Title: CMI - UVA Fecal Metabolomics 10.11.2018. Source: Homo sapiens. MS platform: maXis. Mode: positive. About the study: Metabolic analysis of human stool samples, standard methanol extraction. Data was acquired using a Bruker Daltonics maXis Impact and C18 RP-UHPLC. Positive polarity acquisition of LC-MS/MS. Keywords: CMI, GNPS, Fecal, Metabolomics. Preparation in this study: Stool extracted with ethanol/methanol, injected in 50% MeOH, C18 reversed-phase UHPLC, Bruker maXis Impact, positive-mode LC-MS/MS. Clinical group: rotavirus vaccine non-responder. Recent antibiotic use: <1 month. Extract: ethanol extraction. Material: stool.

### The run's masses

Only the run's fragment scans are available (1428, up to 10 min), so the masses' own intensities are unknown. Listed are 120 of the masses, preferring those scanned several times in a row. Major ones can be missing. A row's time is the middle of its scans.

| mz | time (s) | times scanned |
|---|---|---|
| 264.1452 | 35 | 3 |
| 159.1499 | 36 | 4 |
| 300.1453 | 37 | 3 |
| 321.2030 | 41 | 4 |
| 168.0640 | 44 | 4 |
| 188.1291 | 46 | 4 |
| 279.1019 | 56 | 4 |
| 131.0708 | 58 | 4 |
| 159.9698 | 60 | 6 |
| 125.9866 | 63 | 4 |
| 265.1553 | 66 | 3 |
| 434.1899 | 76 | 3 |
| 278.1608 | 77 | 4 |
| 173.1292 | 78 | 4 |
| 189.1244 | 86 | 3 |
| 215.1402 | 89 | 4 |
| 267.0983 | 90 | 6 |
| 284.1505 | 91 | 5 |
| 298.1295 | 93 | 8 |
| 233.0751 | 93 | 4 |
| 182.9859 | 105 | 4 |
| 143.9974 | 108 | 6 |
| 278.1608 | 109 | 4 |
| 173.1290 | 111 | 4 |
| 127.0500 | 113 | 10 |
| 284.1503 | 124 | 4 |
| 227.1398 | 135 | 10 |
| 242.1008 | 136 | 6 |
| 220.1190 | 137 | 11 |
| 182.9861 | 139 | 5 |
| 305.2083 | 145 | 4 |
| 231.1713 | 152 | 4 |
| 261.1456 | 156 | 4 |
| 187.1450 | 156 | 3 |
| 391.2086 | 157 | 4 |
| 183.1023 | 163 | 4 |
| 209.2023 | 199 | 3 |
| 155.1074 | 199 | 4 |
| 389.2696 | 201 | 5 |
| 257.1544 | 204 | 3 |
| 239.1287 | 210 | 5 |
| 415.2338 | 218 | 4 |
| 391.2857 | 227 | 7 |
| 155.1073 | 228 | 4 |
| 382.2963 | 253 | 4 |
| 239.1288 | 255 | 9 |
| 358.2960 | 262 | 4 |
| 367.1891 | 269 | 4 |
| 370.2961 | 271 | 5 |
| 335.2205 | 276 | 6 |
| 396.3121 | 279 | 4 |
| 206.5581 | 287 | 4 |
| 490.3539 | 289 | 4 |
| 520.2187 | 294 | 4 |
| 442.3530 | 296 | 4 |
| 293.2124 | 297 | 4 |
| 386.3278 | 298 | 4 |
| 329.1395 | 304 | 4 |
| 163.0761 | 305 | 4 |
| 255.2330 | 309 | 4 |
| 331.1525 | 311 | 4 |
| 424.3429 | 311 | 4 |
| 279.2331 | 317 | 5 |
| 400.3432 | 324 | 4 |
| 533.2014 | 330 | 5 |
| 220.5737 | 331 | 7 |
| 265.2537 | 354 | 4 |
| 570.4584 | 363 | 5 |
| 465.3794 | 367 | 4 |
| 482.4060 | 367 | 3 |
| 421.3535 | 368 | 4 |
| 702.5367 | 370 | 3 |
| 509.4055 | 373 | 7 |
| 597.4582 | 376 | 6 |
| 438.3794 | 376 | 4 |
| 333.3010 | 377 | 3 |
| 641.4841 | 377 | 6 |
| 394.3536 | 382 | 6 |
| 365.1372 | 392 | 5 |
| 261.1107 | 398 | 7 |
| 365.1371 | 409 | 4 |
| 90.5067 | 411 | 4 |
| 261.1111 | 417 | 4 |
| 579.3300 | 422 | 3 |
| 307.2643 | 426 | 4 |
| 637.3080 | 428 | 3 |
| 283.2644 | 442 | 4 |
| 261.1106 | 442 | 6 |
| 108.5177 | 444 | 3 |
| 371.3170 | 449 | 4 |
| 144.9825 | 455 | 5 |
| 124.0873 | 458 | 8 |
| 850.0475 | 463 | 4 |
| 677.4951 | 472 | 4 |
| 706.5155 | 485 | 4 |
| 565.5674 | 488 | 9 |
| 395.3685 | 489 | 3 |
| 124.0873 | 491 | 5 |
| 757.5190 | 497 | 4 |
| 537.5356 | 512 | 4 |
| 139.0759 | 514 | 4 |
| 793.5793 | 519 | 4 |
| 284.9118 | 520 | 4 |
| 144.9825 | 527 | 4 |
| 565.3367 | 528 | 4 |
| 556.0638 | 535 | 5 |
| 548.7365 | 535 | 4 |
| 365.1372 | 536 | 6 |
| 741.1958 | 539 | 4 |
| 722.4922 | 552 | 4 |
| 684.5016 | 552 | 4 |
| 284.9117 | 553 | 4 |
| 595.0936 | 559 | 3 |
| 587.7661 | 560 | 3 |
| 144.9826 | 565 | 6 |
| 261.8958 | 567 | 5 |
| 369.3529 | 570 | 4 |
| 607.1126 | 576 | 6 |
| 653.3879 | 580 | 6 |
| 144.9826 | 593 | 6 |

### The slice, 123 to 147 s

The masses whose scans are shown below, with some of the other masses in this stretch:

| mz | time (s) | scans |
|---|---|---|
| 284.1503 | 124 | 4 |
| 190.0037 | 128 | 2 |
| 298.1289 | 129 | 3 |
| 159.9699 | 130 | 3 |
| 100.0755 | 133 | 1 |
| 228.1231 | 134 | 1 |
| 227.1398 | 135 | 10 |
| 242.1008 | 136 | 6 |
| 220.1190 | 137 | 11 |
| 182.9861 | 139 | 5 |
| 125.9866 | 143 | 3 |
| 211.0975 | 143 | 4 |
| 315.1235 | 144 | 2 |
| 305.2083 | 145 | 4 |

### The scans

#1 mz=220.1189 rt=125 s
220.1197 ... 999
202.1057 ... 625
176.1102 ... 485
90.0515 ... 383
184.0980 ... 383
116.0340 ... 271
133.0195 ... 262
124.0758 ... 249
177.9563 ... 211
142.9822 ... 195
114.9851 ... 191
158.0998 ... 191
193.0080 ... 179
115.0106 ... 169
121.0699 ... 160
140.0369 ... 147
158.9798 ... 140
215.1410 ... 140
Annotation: Tentative composition C9H18NO5+. Much of the strong signal is not assigned to this ion.

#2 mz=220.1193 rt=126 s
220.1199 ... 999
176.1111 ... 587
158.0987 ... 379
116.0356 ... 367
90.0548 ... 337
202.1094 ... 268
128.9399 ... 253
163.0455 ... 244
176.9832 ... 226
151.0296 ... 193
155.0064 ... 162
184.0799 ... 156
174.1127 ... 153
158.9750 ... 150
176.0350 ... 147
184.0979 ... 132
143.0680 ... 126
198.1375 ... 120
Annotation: Composition C9H18NO5+; not identified further. A better scan would help confirm this. Much of the strong signal is not assigned to this ion.

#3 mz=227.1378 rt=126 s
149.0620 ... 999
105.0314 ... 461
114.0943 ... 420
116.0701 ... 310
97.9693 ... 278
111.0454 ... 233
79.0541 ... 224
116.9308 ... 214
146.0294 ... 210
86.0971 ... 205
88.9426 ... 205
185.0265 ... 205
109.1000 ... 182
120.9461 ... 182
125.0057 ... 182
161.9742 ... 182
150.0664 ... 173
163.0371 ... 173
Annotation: Fragments with one fitting formula: 116.0701 C5H10NO2+, 86.0971 C5H12N+, 79.0541 C6H7+. No formula scored well. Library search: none.

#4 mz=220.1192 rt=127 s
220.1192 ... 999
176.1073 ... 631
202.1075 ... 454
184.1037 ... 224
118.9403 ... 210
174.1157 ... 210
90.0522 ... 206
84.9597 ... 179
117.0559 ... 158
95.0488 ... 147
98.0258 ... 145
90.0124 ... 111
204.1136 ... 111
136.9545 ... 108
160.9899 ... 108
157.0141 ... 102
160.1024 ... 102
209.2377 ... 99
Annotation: Tentative composition C9H18NO5+.

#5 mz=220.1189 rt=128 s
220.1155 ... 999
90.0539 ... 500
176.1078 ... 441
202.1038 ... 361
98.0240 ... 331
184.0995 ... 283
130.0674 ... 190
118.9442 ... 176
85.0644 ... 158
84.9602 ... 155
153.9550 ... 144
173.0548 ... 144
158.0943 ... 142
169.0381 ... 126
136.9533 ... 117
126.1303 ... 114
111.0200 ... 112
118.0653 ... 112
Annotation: No formula scored well. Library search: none.

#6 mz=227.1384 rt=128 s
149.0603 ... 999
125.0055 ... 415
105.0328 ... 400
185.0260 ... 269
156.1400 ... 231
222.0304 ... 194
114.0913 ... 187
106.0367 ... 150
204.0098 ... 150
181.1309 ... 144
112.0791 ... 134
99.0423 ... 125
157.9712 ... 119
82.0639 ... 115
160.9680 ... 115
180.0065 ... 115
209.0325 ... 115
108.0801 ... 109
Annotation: Tentative composition C11H19N2O3+. A better scan would help confirm this.

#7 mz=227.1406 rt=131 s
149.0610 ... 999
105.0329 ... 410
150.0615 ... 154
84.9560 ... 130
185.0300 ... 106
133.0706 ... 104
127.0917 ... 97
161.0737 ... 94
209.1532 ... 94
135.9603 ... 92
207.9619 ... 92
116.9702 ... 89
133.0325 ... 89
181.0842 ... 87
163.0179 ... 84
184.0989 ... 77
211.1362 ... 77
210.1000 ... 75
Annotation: Tentative composition C11H19N2O3+. A better scan would help confirm this.
Fragment ions:
  105.0329 C7H5O+
  149.0610 C9H9O2+

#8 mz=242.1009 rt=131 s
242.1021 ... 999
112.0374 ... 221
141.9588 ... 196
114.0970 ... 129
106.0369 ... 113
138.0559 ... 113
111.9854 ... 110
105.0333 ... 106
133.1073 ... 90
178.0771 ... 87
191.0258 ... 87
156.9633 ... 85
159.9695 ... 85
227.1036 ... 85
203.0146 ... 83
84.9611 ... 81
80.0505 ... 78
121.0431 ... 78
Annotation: Composition C9H17NNaO5+; not identified further. This ion alone may not settle the call.

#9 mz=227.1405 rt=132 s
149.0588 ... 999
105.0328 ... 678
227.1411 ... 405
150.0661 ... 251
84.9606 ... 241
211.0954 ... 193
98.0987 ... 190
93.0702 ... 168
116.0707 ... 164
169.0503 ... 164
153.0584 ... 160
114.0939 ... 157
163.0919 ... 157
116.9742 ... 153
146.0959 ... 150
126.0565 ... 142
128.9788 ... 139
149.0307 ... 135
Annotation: Tentative composition C11H19N2O3+. A better scan would help confirm this. Much of the strong signal is not assigned to this ion.

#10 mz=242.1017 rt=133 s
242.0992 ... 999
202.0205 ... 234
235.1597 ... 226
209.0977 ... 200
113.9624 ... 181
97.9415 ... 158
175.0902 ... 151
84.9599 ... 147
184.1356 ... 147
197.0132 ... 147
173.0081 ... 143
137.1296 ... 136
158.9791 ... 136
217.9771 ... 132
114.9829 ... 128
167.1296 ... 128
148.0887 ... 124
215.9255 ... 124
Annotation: No formula scored well. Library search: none.

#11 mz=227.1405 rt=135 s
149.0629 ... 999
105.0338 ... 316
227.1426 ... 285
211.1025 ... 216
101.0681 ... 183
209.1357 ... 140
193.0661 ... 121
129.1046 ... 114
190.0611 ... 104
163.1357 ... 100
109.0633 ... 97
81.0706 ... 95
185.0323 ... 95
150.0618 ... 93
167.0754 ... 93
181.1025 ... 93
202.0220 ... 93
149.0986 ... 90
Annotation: Tentative composition C11H19N2O3+. A better scan would help confirm this. Much of the strong signal is not assigned to this ion.

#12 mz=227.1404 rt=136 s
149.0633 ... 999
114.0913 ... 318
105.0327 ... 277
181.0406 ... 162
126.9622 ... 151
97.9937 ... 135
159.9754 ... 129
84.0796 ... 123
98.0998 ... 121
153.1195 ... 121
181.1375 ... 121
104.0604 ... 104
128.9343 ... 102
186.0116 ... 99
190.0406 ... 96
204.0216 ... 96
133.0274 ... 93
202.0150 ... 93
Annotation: Tentative composition C11H19N2O3+. A better scan would help confirm this. Much of the strong signal is not assigned to this ion.

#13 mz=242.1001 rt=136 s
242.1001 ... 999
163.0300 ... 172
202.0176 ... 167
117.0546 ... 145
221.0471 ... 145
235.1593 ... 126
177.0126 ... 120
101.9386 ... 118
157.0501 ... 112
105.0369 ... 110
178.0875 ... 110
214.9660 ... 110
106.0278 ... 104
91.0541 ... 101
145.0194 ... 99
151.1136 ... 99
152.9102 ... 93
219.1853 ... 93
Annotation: Composition C9H17NNaO5+; not identified further. This ion alone may not settle the call.

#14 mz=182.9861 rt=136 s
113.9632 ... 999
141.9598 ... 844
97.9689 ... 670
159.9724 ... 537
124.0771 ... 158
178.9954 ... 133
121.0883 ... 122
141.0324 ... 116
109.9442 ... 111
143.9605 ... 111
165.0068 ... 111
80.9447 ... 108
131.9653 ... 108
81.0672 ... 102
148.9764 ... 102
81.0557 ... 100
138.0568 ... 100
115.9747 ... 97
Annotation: Likely inorganic or metal-containing ion.

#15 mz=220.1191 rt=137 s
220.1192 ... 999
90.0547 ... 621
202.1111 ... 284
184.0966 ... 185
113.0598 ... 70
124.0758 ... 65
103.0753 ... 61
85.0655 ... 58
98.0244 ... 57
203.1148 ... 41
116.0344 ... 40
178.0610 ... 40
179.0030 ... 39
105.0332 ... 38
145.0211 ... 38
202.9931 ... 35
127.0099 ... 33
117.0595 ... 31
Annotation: [M+H]+ of C9H17NO5; best candidate, uncertain: pantothenic acid, CC(C)(CO)C(O)C(=O)NCCC(=O)O.
Fragment ions:
  85.0655 C5H9O+
  90.0547 C3H8NO2+
  98.0244 C4H4NO2+
  103.0753 C5H11O2+
  105.0332 C7H5O+
  113.0598 C6H9O2+
  116.0344 C4H6NO3+
  124.0758 C7H10NO+
  184.0966 C9H14NO3+ (loss of 2 H2O)
  220.1192 C9H18NO5+ (precursor)
Structure candidates for C9H17NO5 [M+H]+, most likely first:
  pantothenic acid, CC(C)(CO)C(O)C(=O)NCCC(=O)O 0.56
  other 0.44

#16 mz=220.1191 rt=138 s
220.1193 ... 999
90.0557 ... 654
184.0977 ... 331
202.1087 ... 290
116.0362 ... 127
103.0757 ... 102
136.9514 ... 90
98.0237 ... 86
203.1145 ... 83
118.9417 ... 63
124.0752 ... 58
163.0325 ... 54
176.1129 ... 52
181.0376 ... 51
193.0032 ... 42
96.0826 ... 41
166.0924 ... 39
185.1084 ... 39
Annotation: [M+H]+ of C9H17NO5; best candidate, uncertain: pantothenic acid, CC(C)(CO)C(O)C(=O)NCCC(=O)O. A better scan would help confirm this.
Fragment ions:
  90.0557 C3H8NO2+
  98.0237 C4H4NO2+
  103.0757 C5H11O2+
  124.0752 C7H10NO+
  184.0977 C9H14NO3+ (loss of 2 H2O)
  202.1087 C9H16NO4+ (loss of H2O)
  220.1193 C9H18NO5+ (precursor)
Structure candidates for C9H17NO5 [M+H]+, most likely first:
  pantothenic acid, CC(C)(CO)C(O)C(=O)NCCC(=O)O 0.52
  other 0.48

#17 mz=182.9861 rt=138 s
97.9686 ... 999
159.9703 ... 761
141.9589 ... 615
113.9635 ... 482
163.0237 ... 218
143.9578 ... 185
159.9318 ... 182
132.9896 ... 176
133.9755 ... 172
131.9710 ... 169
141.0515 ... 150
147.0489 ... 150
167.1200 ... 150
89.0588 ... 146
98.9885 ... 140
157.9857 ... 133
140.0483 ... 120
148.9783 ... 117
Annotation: Likely inorganic or metal-containing ion. A better scan would help confirm this.

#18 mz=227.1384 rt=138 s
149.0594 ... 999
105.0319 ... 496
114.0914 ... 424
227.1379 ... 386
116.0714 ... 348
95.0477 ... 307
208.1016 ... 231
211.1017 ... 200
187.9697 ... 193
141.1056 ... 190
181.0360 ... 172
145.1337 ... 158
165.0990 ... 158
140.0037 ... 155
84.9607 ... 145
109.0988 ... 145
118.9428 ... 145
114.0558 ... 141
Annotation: Tentative composition C11H19N2O3+. A better scan would help confirm this. Much of the strong signal is not assigned to this ion.

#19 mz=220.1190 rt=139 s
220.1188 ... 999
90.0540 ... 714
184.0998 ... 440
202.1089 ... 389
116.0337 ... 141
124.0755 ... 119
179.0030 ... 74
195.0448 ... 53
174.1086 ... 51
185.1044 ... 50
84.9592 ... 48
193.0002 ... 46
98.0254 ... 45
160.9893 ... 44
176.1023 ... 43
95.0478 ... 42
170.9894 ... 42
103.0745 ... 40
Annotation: Composition C9H18NO5+; not identified further. A better scan would help confirm this.

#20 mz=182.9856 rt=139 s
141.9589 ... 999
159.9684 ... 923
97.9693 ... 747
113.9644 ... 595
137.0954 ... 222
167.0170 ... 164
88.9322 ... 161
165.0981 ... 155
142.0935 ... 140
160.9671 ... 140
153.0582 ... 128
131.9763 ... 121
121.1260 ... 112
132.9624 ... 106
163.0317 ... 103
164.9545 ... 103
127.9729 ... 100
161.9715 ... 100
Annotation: Likely inorganic or metal-containing ion.

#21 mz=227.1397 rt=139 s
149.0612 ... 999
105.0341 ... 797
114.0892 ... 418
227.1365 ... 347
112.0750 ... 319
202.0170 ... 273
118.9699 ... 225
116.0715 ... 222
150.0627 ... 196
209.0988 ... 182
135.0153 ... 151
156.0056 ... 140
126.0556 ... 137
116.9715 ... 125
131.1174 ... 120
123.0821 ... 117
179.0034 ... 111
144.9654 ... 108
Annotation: Tentative composition C11H19N2O3+. Much of the strong signal is not assigned to this ion.

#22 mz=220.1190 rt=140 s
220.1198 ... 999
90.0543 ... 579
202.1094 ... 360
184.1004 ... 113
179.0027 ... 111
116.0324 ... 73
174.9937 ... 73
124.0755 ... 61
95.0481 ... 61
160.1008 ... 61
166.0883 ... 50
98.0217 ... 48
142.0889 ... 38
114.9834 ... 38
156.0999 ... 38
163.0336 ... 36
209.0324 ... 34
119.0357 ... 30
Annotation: Composition C9H18NO5+; not identified further. A better scan would help confirm this.

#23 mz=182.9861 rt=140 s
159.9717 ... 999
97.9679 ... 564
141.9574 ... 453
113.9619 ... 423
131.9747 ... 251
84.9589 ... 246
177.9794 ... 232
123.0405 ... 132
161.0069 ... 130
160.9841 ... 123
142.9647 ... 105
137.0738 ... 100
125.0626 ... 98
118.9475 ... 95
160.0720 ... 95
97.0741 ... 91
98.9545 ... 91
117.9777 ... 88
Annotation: Likely inorganic or metal-containing ion.

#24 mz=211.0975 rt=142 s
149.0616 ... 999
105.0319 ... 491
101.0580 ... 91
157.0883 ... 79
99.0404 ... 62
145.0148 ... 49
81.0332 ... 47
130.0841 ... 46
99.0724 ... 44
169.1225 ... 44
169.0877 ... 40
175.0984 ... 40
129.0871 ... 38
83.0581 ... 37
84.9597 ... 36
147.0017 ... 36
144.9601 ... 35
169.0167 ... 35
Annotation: Tentative composition C11H15O4+. Much of the strong signal is not assigned to this ion.

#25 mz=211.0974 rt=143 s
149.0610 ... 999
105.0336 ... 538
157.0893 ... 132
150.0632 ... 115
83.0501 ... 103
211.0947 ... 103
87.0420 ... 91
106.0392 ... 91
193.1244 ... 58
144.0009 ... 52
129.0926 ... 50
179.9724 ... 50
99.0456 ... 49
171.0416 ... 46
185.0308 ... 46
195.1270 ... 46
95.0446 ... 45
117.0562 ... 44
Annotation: Likely formula C11H14O4 ([M+H]+, ion C11H15O4+). A better scan would help confirm this.
Fragment ions:
  83.0501 C5H7O+
  105.0336 C7H5O+
  149.0610 C9H9O2+ (loss of C2H6O2)
  211.0947 C11H15O4+ (precursor)
Structure candidates for C11H14O4 [M+H]+, most likely first:
  2-(2-Hydroxyethoxy)ethyl benzoate, O=C(OCCOCCO)c1ccccc1 0.35
  2-(methoxymethoxy)ethyl benzoate, COCOCCOC(=O)c1ccccc1 0.20
  other 0.45

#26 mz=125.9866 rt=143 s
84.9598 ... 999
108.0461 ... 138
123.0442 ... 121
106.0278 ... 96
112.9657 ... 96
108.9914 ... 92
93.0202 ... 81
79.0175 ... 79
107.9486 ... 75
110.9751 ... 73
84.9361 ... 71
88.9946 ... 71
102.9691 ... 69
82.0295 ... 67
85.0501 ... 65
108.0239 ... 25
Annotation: Likely inorganic or metal-containing ion. A better scan would help confirm this.

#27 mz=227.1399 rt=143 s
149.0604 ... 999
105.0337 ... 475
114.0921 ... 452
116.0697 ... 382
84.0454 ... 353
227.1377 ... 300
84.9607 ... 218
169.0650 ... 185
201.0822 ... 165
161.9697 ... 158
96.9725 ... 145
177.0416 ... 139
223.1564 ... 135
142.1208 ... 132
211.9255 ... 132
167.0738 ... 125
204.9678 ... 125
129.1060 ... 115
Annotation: Likely formula C11H18N2O3 ([M+H]+, ion C11H19N2O3+).

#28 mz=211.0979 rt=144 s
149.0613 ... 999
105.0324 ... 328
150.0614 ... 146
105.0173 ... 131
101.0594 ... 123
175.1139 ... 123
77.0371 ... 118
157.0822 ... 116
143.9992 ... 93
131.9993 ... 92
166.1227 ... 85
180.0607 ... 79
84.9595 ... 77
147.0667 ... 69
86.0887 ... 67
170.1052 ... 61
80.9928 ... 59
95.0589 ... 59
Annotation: Composition C11H15O4+; not identified further. A better scan would help confirm this. Much of the strong signal is not assigned to this ion.

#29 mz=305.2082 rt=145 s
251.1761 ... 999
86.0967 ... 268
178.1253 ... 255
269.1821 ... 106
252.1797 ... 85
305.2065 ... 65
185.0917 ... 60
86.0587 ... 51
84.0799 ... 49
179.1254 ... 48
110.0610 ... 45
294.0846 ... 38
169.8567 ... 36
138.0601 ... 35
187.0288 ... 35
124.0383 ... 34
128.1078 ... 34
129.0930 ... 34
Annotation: Neutral losses: 3 H2O to 251.1761. Fragments with one fitting formula: 86.0967 C5H12N+. Candidate ion formulas, none certain: C14H29N2O5+ 0.09. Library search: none.

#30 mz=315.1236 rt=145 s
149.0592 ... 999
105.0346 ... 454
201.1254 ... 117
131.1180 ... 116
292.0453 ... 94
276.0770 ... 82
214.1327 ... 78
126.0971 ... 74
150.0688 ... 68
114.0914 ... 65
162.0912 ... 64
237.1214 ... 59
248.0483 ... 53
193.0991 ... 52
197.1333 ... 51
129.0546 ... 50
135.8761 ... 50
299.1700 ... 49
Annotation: Composition C18H19O5+; not identified further.

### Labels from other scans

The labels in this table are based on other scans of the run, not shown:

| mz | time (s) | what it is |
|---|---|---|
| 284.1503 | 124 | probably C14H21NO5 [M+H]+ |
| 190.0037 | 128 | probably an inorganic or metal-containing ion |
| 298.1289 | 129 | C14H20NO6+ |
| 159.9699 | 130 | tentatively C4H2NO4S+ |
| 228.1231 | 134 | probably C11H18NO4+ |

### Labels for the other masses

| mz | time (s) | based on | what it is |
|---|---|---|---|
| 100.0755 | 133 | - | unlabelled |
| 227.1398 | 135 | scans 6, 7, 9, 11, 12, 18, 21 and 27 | probably C11H18N2O3 [M+H]+ |
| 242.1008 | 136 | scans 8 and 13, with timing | probably [M+Na]+ of the molecule that gives 220.1190 (tentatively pantothenic acid) |
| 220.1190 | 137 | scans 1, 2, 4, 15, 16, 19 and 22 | tentatively pantothenic acid, C9H17NO5 [M+H]+ |
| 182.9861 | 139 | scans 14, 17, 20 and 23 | probably an inorganic or metal-containing ion |
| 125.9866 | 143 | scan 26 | probably an inorganic or metal-containing ion |
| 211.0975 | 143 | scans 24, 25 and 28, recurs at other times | probably C11H14O4 [M+H]+ (perhaps background, or a peak's tail) |
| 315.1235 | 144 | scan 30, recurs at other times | probably C18H19O5+ (perhaps background, or a peak's tail) |
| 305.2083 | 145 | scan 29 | unlabelled |

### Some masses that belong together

- At 137 s, 2 masses probably come from one molecule, tentatively pantothenic acid (C9H17NO5): 220.1190 [M+H]+ and 242.1008 [M+Na]+.